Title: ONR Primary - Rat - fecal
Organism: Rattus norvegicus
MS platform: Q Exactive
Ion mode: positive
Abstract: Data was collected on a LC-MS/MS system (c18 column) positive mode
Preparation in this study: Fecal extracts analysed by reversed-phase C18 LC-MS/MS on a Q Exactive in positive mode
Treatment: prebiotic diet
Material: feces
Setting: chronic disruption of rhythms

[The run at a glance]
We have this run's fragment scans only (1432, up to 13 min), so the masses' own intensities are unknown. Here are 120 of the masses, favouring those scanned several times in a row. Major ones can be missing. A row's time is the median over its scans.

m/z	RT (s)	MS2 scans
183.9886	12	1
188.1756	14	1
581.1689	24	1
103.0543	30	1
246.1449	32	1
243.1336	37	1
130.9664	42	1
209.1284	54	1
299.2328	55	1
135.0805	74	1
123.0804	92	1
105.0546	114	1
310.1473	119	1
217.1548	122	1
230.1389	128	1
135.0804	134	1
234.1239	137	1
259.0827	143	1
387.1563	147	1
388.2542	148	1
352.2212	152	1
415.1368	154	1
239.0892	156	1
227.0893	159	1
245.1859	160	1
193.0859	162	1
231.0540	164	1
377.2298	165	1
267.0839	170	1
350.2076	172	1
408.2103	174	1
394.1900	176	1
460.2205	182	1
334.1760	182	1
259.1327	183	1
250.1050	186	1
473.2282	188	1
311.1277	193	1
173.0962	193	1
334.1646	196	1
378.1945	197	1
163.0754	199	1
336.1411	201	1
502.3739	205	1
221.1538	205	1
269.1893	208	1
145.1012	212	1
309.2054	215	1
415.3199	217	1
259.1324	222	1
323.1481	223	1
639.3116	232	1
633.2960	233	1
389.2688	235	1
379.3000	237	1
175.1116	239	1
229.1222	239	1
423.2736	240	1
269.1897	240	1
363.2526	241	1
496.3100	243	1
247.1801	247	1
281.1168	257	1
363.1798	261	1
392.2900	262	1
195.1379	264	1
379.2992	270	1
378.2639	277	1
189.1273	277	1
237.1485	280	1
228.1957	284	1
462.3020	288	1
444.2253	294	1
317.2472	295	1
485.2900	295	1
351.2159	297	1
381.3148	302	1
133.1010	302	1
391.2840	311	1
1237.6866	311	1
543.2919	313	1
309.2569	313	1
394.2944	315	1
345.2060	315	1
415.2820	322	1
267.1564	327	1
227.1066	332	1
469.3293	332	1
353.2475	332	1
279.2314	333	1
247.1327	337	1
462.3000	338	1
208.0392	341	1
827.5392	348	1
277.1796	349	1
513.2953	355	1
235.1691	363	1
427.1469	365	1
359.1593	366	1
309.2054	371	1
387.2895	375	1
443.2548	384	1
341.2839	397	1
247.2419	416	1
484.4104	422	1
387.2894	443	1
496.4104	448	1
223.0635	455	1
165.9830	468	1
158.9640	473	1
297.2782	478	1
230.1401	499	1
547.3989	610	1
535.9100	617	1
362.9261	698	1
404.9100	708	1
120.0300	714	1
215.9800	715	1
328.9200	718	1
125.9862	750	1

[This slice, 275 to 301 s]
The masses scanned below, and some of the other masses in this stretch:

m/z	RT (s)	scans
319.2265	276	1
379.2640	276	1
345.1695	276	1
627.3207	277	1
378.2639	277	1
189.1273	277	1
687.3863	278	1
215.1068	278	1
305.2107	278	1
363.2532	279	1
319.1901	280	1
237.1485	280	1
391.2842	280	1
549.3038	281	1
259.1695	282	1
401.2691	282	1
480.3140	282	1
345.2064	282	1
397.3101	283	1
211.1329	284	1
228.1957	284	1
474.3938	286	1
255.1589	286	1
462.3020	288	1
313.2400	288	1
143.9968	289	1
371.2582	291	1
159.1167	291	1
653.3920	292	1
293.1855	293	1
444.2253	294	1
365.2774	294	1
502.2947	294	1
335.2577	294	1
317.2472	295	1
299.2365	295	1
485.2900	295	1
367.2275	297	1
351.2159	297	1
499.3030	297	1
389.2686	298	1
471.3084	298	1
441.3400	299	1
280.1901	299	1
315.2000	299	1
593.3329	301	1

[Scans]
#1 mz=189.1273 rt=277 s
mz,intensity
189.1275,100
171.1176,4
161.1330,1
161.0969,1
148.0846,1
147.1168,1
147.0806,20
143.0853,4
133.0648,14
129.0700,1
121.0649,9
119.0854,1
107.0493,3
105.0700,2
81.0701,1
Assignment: Composition C13H17O+; not identified further. (p = 1.00).
Peaks:
- 105.0700 C8H9+ (loss of C5H8O)
- 107.0493 C7H7O+ (loss of C6H10)
- 119.0854 C9H11+ (loss of C4H6O)
- 121.0649 C8H9O+ (loss of C5H8)
- 133.0648 C9H9O+ (loss of C4H8)
- 143.0853 C11H11+ (loss of C2H6O)
- 147.0806 C10H11O+ (loss of C3H6)
- 171.1176 C13H15+ (loss of H2O)
- 189.1275 C13H17O+ (precursor)

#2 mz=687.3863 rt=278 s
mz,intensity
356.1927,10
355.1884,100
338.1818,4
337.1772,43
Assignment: Composition C40H56NaO8+; not identified further. (p = 0.96).
Peaks:
- 337.1772 C20H26NaO3+
- 355.1884 C20H28NaO4+

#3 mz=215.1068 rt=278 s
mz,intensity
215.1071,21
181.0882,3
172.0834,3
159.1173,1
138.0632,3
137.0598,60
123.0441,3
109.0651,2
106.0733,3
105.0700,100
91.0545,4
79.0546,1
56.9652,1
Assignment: Composition C14H15O2+; not identified further. (p = 1.00).
Peaks:
- 105.0700 C8H9+
- 137.0598 C8H9O2+ (loss of C6H6)
- 215.1071 C14H15O2+ (precursor)

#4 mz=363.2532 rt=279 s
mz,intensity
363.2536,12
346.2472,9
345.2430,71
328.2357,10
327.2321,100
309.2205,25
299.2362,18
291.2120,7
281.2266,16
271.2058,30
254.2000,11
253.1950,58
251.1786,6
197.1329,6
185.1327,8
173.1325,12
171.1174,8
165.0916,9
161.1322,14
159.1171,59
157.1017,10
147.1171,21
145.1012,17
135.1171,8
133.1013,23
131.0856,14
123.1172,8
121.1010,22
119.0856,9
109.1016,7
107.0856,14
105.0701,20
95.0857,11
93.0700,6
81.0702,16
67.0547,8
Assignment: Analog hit: Digitoxigenin | CC12CCC(O)CC1CCC1C2CCC2(C)C(C3=CC(=O)OC3)CCC12O | [M+H]+ | delta -12.0000 | -C. 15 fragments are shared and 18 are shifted. So [M+H]+ of C22H34O4. The scaffold is a hypothesis.
Peaks:
- 67.0547 C5H7+
- 81.0702 C6H9+
- 93.0700 C7H9+
- 95.0857 C7H11+
- 105.0701 C8H9+
- 107.0856 C8H11+
- 109.1016 C8H13+
- 119.0856 C9H11+
- 121.1010 C9H13+
- 123.1172 C9H15+
- 131.0856 C10H11+
- 133.1013 C10H13+
- 135.1171 C10H15+
- 145.1012 C11H13+
- 147.1171 C11H15+
- 157.1017 C12H13+
- 159.1171 C12H15+
- 161.1322 C12H17+
- 165.0916 C10H13O2+
- 171.1174 C13H15+
- 173.1325 C13H17+
- 185.1327 C14H17+
- 197.1329 C15H17+
- 281.2266 C21H29+
- 309.2205 C22H29O+ (loss of 3 H2O)
- 327.2321 C22H31O2+ (loss of 2 H2O)
- 345.2430 C22H33O3+ (loss of H2O)
- 363.2536 C22H35O4+ (precursor)

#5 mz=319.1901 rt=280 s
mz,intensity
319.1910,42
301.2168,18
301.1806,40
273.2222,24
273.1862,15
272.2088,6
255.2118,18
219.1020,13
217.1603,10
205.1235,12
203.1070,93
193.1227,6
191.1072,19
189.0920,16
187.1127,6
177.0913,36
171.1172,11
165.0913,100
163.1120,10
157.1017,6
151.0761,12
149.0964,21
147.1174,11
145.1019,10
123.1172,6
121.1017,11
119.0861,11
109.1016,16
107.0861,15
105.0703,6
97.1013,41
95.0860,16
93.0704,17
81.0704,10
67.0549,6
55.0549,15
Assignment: Composition C19H27O4+; not identified further. (p = 1.00).
Peaks:
- 55.0549 C4H7+
- 67.0549 C5H7+
- 81.0704 C6H9+
- 93.0704 C7H9+
- 95.0860 C7H11+
- 97.1013 C7H13+
- 105.0703 C8H9+
- 107.0861 C8H11+
- 109.1016 C8H13+
- 119.0861 C9H11+
- 121.1017 C9H13+
- 123.1172 C9H15+
- 145.1019 C11H13+
- 147.1174 C11H15+
- 149.0964 C10H13O+
- 151.0761 C9H11O2+
- 157.1017 C12H13+
- 163.1120 C11H15O+
- 165.0913 C10H13O2+
- 171.1172 C13H15+
- 177.0913 C11H13O2+
- 187.1127 C13H15O+
- 189.0920 C12H13O2+
- 191.1072 C12H15O2+
- 193.1227 C12H17O2+
- 203.1070 C13H15O2+
- 219.1020 C13H15O3+
- 273.1862 C18H25O2+ (loss of CH2O2)
- 301.1806 C19H25O3+ (loss of H2O)
- 319.1910 C19H27O4+ (precursor)

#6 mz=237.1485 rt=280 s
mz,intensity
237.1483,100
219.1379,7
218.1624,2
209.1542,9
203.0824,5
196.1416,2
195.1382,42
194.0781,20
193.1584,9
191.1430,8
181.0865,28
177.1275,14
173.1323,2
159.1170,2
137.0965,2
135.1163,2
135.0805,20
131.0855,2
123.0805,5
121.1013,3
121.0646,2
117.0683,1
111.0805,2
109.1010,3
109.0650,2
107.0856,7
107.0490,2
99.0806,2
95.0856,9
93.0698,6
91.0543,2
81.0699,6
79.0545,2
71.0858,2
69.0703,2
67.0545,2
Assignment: Composition C14H21O3+; not identified further. (p = 1.00).
Possible structures for C14H22O4 [M+H-H2O]+ (probability):
- CCCCCc1oc(C(O)CC(=O)O)c(C)c1C (in silico) 13%
- CCCCCc1oc(CCC(=O)O)c(CO)c1C (in silico) 3%
- none of these 84%
Peaks:
- 67.0545 C5H7+
- 71.0858 C5H11+
- 79.0545 C6H7+
- 81.0699 C6H9+
- 93.0698 C7H9+
- 95.0856 C7H11+
- 99.0806 C6H11O+
- 107.0490 C7H7O+
- 107.0856 C8H11+
- 109.1010 C8H13+
- 111.0805 C7H11O+
- 121.0646 C8H9O+
- 121.1013 C9H13+
- 123.0805 C8H11O+
- 135.0805 C9H11O+
- 135.1163 C10H15+
- 159.1170 C12H15+ (loss of C2H6O3)
- 173.1323 C13H17+ (loss of CH2O2 + H2O)
- 177.1275 C12H17O+ (loss of C2H4O2)
- 181.0865 C10H13O3+ (loss of C4H8)
- 191.1430 C13H19O+ (loss of CH2O2)
- 193.1584 C13H21O+ (loss of CO2)
- 195.1382 C12H19O2+ (loss of C2H2O)
- 209.1542 C13H21O2+ (loss of CO)
- 219.1379 C14H19O2+ (loss of H2O)
- 237.1483 C14H21O3+ (precursor)

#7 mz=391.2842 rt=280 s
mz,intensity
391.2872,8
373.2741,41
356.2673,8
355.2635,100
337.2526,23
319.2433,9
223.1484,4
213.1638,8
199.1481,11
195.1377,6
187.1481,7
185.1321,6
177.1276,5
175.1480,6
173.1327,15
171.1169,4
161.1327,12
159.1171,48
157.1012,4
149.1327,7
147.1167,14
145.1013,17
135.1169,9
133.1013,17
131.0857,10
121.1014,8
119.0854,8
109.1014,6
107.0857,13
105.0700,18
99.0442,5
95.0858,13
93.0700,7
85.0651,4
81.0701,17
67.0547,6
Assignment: Likely formula C24H38O4 ([M+H]+, ion C24H39O4+). (p = 0.81). Class: Steroids and steroid derivatives.
Possible structures for C24H38O4 [M+H]+ (probability):
- CC(CCC(=O)O)C1CCC2C3CC(=O)C4CC(O)CCC4(C)C3CCC12C 9%
- 3beta,7beta-Dihydroxychol-5-en-24-oic Acid, CC(CCC(=O)O)C1CCC2C3C(O)C=C4CC(O)CCC4(C)C3CCC12C 5%
- none of these 86%
Peaks:
- 67.0547 C5H7+
- 81.0701 C6H9+
- 85.0651 C5H9O+
- 93.0700 C7H9+
- 95.0858 C7H11+
- 99.0442 C5H7O2+
- 105.0700 C8H9+
- 107.0857 C8H11+
- 109.1014 C8H13+
- 119.0854 C9H11+
- 121.1014 C9H13+
- 131.0857 C10H11+
- 133.1013 C10H13+
- 135.1169 C10H15+
- 145.1013 C11H13+
- 147.1167 C11H15+
- 149.1327 C11H17+
- 157.1012 C12H13+
- 159.1171 C12H15+
- 161.1327 C12H17+
- 171.1169 C13H15+
- 173.1327 C13H17+
- 175.1480 C13H19+
- 177.1276 C12H17O+
- 185.1321 C14H17+
- 187.1481 C14H19+
- 195.1377 C12H19O2+
- 199.1481 C15H19+
- 213.1638 C16H21+
- 319.2433 C24H31+
- 337.2526 C24H33O+ (loss of 3 H2O)
- 355.2635 C24H35O2+ (loss of 2 H2O)
- 373.2741 C24H37O3+ (loss of H2O)
- 391.2872 C24H39O4+ (precursor)

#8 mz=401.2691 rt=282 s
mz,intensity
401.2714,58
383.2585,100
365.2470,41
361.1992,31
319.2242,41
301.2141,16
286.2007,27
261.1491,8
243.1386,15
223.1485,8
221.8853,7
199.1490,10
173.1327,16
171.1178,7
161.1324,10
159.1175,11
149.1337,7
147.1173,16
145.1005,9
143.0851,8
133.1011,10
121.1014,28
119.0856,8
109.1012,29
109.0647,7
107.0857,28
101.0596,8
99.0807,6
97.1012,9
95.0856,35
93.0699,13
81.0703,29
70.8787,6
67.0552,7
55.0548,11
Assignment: Composition C25H37O4+; not identified further. (p = 0.99).
Peaks:
- 55.0548 C4H7+
- 67.0552 C5H7+
- 81.0703 C6H9+
- 93.0699 C7H9+
- 95.0856 C7H11+
- 97.1012 C7H13+
- 99.0807 C6H11O+
- 101.0596 C5H9O2+
- 107.0857 C8H11+
- 109.0647 C7H9O+
- 109.1012 C8H13+
- 119.0856 C9H11+
- 121.1014 C9H13+
- 133.1011 C10H13+
- 143.0851 C11H11+
- 145.1005 C11H13+
- 147.1173 C11H15+
- 159.1175 C12H15+
- 161.1324 C12H17+
- 171.1178 C13H15+
- 173.1327 C13H17+
- 199.1490 C15H19+
- 223.1485 C17H19+
- 243.1386 C16H19O2+
- 261.1491 C16H21O3+
- 365.2470 C25H33O2+ (loss of 2 H2O)
- 383.2585 C25H35O3+ (loss of H2O)
- 401.2714 C25H37O4+ (precursor)

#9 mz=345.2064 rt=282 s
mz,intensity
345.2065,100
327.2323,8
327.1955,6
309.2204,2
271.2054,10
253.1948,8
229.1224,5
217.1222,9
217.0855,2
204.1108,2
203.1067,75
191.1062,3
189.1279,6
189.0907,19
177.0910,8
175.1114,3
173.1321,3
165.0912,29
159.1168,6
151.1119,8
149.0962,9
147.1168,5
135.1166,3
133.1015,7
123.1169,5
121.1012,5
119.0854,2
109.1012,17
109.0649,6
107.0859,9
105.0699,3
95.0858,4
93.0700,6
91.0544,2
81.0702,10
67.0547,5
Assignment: Composition C21H29O4+; not identified further. (p = 0.99).
Peaks:
- 67.0547 C5H7+
- 81.0702 C6H9+
- 93.0700 C7H9+
- 95.0858 C7H11+
- 107.0859 C8H11+
- 109.0649 C7H9O+
- 109.1012 C8H13+
- 121.1012 C9H13+
- 123.1169 C9H15+
- 133.1015 C10H13+
- 147.1168 C11H15+
- 149.0962 C10H13O+
- 151.1119 C10H15O+
- 159.1168 C12H15+
- 165.0912 C10H13O2+
- 177.0910 C11H13O2+
- 189.0907 C12H13O2+
- 189.1279 C13H17O+
- 203.1067 C13H15O2+
- 217.1222 C14H17O2+
- 229.1224 C15H17O2+
- 253.1948 C19H25+ (loss of C2H4O4)
- 271.2054 C19H27O+ (loss of C2H2O3)
- 327.1955 C21H27O3+ (loss of H2O)
- 345.2065 C21H29O4+ (precursor)

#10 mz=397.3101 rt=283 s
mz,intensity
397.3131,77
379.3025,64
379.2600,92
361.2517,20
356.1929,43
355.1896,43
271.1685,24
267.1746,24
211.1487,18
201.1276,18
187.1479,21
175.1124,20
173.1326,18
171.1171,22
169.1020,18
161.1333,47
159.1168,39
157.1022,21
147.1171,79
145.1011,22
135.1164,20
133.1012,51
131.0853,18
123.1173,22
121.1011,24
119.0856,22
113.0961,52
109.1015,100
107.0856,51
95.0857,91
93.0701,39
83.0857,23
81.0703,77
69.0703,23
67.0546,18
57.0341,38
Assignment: Composition C27H41O2+; not identified further. (p = 1.00). Class: Steroids and steroid derivatives.
Peaks:
- 57.0341 C3H5O+
- 67.0546 C5H7+
- 69.0703 C5H9+
- 81.0703 C6H9+
- 83.0857 C6H11+
- 93.0701 C7H9+
- 95.0857 C7H11+
- 107.0856 C8H11+
- 109.1015 C8H13+
- 113.0961 C7H13O+
- 119.0856 C9H11+
- 121.1011 C9H13+
- 123.1173 C9H15+
- 131.0853 C10H11+
- 133.1012 C10H13+
- 135.1164 C10H15+
- 145.1011 C11H13+
- 147.1171 C11H15+
- 157.1022 C12H13+
- 159.1168 C12H15+
- 161.1333 C12H17+
- 169.1020 C13H13+
- 171.1171 C13H15+
- 173.1326 C13H17+
- 175.1124 C12H15O+
- 187.1479 C14H19+
- 201.1276 C14H17O+
- 211.1487 C16H19+
- 267.1746 C19H23O+
- 271.1685 C18H23O2+
- 397.3131 C27H41O2+ (precursor)

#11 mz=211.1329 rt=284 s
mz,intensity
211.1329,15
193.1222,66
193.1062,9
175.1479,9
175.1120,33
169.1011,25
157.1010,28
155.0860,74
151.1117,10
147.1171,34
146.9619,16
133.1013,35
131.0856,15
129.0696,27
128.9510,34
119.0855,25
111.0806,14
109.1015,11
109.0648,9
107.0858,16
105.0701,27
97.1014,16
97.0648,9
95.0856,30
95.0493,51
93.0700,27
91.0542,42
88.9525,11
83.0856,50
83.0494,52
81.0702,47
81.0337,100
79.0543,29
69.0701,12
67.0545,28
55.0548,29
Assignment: Composition C12H19O3+; not identified further. (p = 1.00).
Peaks:
- 55.0548 C4H7+
- 67.0545 C5H7+
- 69.0701 C5H9+
- 79.0543 C6H7+
- 81.0337 C5H5O+
- 81.0702 C6H9+
- 83.0494 C5H7O+
- 83.0856 C6H11+
- 91.0542 C7H7+
- 93.0700 C7H9+
- 95.0493 C6H7O+
- 95.0856 C7H11+
- 97.0648 C6H9O+
- 97.1014 C7H13+
- 105.0701 C8H9+
- 107.0858 C8H11+
- 109.0648 C7H9O+
- 109.1015 C8H13+
- 111.0806 C7H11O+
- 119.0855 C9H11+ (loss of C3H8O3)
- 129.0696 C10H9+
- 131.0856 C10H11+
- 133.1013 C10H13+ (loss of C2H6O3)
- 147.1171 C11H15+ (loss of CH2O2 + H2O)
- 151.1117 C10H15O+ (loss of C2H4O2)
- 157.1010 C12H13+ (loss of 3 H2O)
- 175.1120 C12H15O+ (loss of 2 H2O)
- 193.1222 C12H17O2+ (loss of H2O)
- 211.1329 C12H19O3+ (precursor)

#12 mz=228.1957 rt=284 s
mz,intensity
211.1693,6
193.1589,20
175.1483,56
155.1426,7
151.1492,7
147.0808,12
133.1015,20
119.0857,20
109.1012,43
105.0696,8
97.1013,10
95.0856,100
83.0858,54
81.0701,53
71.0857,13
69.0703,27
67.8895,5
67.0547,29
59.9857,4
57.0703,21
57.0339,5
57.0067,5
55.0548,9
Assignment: Composition C13H26NO2+; not identified further. (p = 1.00).
Peaks:
- 55.0548 C4H7+
- 57.0339 C3H5O+
- 57.0703 C4H9+
- 67.0547 C5H7+
- 69.0703 C5H9+
- 71.0857 C5H11+
- 81.0701 C6H9+
- 83.0858 C6H11+
- 95.0856 C7H11+
- 97.1013 C7H13+
- 105.0696 C8H9+
- 109.1012 C8H13+
- 119.0857 C9H11+
- 133.1015 C10H13+
- 151.1492 C11H19+ (loss of C2H7NO2)
- 155.1426 C10H19O+ (loss of C3H7NO)
- 175.1483 C13H19+ (loss of 2 H2O + NH3)
- 193.1589 C13H21O+ (loss of H2O + NH3)
- 211.1693 C13H23O2+ (loss of NH3)

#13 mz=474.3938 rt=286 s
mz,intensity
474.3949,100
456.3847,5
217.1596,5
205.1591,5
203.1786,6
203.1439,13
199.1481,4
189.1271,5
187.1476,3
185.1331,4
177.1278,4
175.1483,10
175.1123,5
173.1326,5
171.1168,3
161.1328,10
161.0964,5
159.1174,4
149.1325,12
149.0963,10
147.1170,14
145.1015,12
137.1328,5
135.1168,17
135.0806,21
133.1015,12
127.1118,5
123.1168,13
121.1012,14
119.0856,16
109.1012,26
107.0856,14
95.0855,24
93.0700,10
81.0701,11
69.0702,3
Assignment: Composition C30H52NO3+; not identified further. (p = 1.00).
Peaks:
- 69.0702 C5H9+
- 81.0701 C6H9+
- 93.0700 C7H9+
- 95.0855 C7H11+
- 107.0856 C8H11+
- 109.1012 C8H13+
- 119.0856 C9H11+
- 121.1012 C9H13+
- 123.1168 C9H15+
- 127.1118 C8H15O+
- 133.1015 C10H13+
- 135.0806 C9H11O+
- 135.1168 C10H15+
- 137.1328 C10H17+
- 145.1015 C11H13+
- 147.1170 C11H15+
- 149.0963 C10H13O+
- 149.1325 C11H17+
- 159.1174 C12H15+
- 161.0964 C11H13O+
- 161.1328 C12H17+
- 171.1168 C13H15+
- 173.1326 C13H17+
- 175.1123 C12H15O+
- 175.1483 C13H19+
- 177.1278 C12H17O+
- 185.1331 C14H17+
- 187.1476 C14H19+
- 189.1271 C13H17O+
- 199.1481 C15H19+
- 203.1439 C14H19O+
- 205.1591 C14H21O+
- 217.1596 C15H21O+
- 456.3847 C30H50NO2+ (loss of H2O)
- 474.3949 C30H52NO3+ (precursor)

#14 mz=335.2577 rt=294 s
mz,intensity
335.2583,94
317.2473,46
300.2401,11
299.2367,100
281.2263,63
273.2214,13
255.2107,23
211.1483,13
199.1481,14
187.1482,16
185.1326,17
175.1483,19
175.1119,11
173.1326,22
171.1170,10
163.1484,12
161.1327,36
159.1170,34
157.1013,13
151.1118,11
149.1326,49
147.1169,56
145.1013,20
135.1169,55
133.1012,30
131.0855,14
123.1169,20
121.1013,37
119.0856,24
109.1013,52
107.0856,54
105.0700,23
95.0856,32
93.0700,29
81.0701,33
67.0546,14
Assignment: Tentative: 11-Keto-pregnanediol (C21H34O3, [M+H]+), C1C(=O)C2C(CCC3CC(O)CCC32C)C2CCC(C(C)O)C12C, or a close isomer.
Peaks:
- 95.0856 C7H11+
- 105.0700 C8H9+
- 107.0856 C8H11+
- 109.1013 C8H13+
- 119.0856 C9H11+
- 121.1013 C9H13+
- 123.1169 C9H15+
- 131.0855 C10H11+
- 133.1012 C10H13+
- 135.1169 C10H15+
- 145.1013 C11H13+
- 147.1169 C11H15+
- 149.1326 C11H17+
- 157.1013 C12H13+
- 159.1170 C12H15+
- 161.1327 C12H17+
- 171.1170 C13H15+
- 173.1326 C13H17+
- 175.1483 C13H19+
- 187.1482 C14H19+
- 255.2107 C19H27+
- 281.2263 C21H29+ (loss of 3 H2O)
- 299.2367 C21H31O+ (loss of 2 H2O)
- 317.2473 C21H33O2+ (loss of H2O)
- 335.2583 C21H35O3+ (precursor)

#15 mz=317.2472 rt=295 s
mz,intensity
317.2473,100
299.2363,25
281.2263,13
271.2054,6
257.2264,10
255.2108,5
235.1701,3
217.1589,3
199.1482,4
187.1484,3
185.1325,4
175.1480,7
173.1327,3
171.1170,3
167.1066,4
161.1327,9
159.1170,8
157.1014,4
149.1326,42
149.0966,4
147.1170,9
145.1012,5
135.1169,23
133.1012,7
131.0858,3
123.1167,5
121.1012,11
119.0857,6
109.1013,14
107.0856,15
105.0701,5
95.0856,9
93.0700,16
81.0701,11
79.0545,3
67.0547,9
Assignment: Elutes with scan 14, and the two masses fit one molecule, C21H34O3, as [M+H]+ there and [M+H-H2O]+ here. That would make the ion C21H33O2+.
Peaks:
- 67.0547 C5H7+
- 79.0545 C6H7+
- 81.0701 C6H9+
- 93.0700 C7H9+
- 95.0856 C7H11+
- 105.0701 C8H9+
- 107.0856 C8H11+
- 109.1013 C8H13+
- 119.0857 C9H11+
- 121.1012 C9H13+
- 123.1167 C9H15+
- 131.0858 C10H11+
- 133.1012 C10H13+
- 135.1169 C10H15+
- 145.1012 C11H13+
- 147.1170 C11H15+
- 149.0966 C10H13O+
- 149.1326 C11H17+
- 157.1014 C12H13+
- 159.1170 C12H15+
- 161.1327 C12H17+
- 167.1066 C10H15O2+
- 171.1170 C13H15+
- 173.1327 C13H17+
- 175.1480 C13H19+
- 185.1325 C14H17+
- 187.1484 C14H19+
- 199.1482 C15H19+
- 217.1589 C15H21O+
- 235.1701 C15H23O2+ (loss of C6H10)
- 255.2108 C19H27+ (loss of C2H6O2)
- 257.2264 C19H29+ (loss of C2H4O2)
- 271.2054 C19H27O+ (loss of C2H6O)
- 281.2263 C21H29+ (loss of 2 H2O)
- 299.2363 C21H31O+ (loss of H2O)
- 317.2473 C21H33O2+ (precursor)

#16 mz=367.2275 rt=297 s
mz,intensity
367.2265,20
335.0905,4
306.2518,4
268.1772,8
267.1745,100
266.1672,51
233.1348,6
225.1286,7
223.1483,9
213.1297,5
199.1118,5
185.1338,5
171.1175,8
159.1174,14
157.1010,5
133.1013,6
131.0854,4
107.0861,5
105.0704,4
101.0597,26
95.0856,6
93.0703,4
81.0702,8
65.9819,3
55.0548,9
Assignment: Ion formula probably C24H31O3+. (p = 0.78).
Peaks:
- 55.0548 C4H7+
- 81.0702 C6H9+
- 95.0856 C7H11+
- 101.0597 C5H9O2+
- 107.0861 C8H11+
- 133.1013 C10H13+
- 157.1010 C12H13+
- 159.1174 C12H15+
- 171.1175 C13H15+
- 199.1118 C14H15O+
- 223.1483 C17H19+
- 266.1672 C19H22O+•
- 267.1745 C19H23O+
- 367.2265 C24H31O3+ (precursor)

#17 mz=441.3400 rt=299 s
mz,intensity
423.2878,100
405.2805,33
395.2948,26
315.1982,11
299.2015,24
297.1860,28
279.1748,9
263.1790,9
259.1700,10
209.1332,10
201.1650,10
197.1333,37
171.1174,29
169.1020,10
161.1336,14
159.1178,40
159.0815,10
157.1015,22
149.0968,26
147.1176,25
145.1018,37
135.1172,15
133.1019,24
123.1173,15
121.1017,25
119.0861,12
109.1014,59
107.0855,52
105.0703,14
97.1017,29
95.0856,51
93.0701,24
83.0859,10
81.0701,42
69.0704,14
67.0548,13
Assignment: Fragments with one fitting formula: 171.1174 C13H15+, 169.1020 C13H13+, 157.1015 C12H13+, 149.0968 C10H13O+, 147.1176 C11H15+, 145.1018 C11H13+, 135.1172 C10H15+, 133.1019 C10H13+, 123.1173 C9H15+, 121.1017 C9H13+, 119.0861 C9H11+, 109.1014 C8H13+, 107.0855 C8H11+, 105.0703 C8H9+, 97.1017 C7H13+, 95.0856 C7H11+, 93.0701 C7H9+, 83.0859 C6H11+, 81.0701 C6H9+, 69.0704 C5H9+, 67.0548 C5H7+. No formula scored well. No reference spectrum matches.

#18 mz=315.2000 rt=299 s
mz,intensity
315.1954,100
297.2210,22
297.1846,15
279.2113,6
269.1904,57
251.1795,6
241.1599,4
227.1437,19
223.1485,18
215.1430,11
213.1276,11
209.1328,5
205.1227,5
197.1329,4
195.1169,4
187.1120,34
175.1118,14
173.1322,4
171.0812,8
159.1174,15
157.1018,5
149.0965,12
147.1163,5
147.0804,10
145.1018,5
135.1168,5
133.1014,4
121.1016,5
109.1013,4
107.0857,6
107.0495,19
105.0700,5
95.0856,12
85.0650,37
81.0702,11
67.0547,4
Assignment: Fragments with one fitting formula: 135.1168 C10H15+, 121.1016 C9H13+, 109.1013 C8H13+, 107.0857 C8H11+, 107.0495 C7H7O+, 105.0700 C8H9+, 95.0856 C7H11+, 85.0650 C5H9O+, 81.0702 C6H9+, 67.0547 C5H7+. No formula scored well. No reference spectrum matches.

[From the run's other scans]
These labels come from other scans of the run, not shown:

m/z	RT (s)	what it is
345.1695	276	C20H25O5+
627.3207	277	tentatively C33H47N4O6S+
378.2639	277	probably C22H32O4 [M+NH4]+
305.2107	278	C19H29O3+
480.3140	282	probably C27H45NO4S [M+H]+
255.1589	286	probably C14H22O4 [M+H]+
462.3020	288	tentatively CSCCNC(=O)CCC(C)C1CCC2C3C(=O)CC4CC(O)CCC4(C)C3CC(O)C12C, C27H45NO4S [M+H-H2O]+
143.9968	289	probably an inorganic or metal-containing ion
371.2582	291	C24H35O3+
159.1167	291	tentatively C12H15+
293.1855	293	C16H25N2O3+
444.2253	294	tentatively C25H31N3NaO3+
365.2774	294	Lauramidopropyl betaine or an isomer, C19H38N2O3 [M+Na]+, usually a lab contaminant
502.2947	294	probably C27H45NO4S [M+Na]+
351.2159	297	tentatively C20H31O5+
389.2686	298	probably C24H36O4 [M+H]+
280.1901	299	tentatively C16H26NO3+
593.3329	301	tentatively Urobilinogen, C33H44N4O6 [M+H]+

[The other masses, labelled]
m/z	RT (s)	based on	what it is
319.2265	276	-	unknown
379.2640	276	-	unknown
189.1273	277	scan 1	C13H17O+
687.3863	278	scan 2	C40H56NaO8+
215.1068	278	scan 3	C14H15O2+
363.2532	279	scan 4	probably C22H34O4 [M+H]+
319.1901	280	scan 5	C19H27O4+
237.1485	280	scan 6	C14H21O3+
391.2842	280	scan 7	probably C24H38O4 [M+H]+
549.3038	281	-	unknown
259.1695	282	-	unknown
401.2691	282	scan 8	C25H37O4+
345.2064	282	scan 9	C21H29O4+
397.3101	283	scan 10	C27H41O2+
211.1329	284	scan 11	C12H19O3+
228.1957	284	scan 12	C13H26NO2+
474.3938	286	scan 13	C30H52NO3+
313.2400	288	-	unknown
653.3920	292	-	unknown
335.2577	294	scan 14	tentatively 11-Keto-pregnanediol or an isomer, C21H34O3 [M+H]+
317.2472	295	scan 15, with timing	probably [M+H-H2O]+ of the molecule that gives 335.2577 (tentatively 11-Keto-pregnanediol or an isomer)
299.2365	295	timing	probably [M+H-2H2O]+ of the molecule that gives 335.2577 (tentatively 11-Keto-pregnanediol or an isomer)
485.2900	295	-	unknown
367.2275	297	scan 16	tentatively C24H31O3+
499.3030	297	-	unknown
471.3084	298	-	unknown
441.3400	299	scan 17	unknown
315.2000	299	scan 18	unknown

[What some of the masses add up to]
- At 294 s, 3 masses probably come from one molecule, tentatively 11-Keto-pregnanediol or an isomer (C21H34O3): 335.2577 [M+H]+, 317.2472 [M+H-H2O]+ and 299.2365 [M+H-2H2O]+.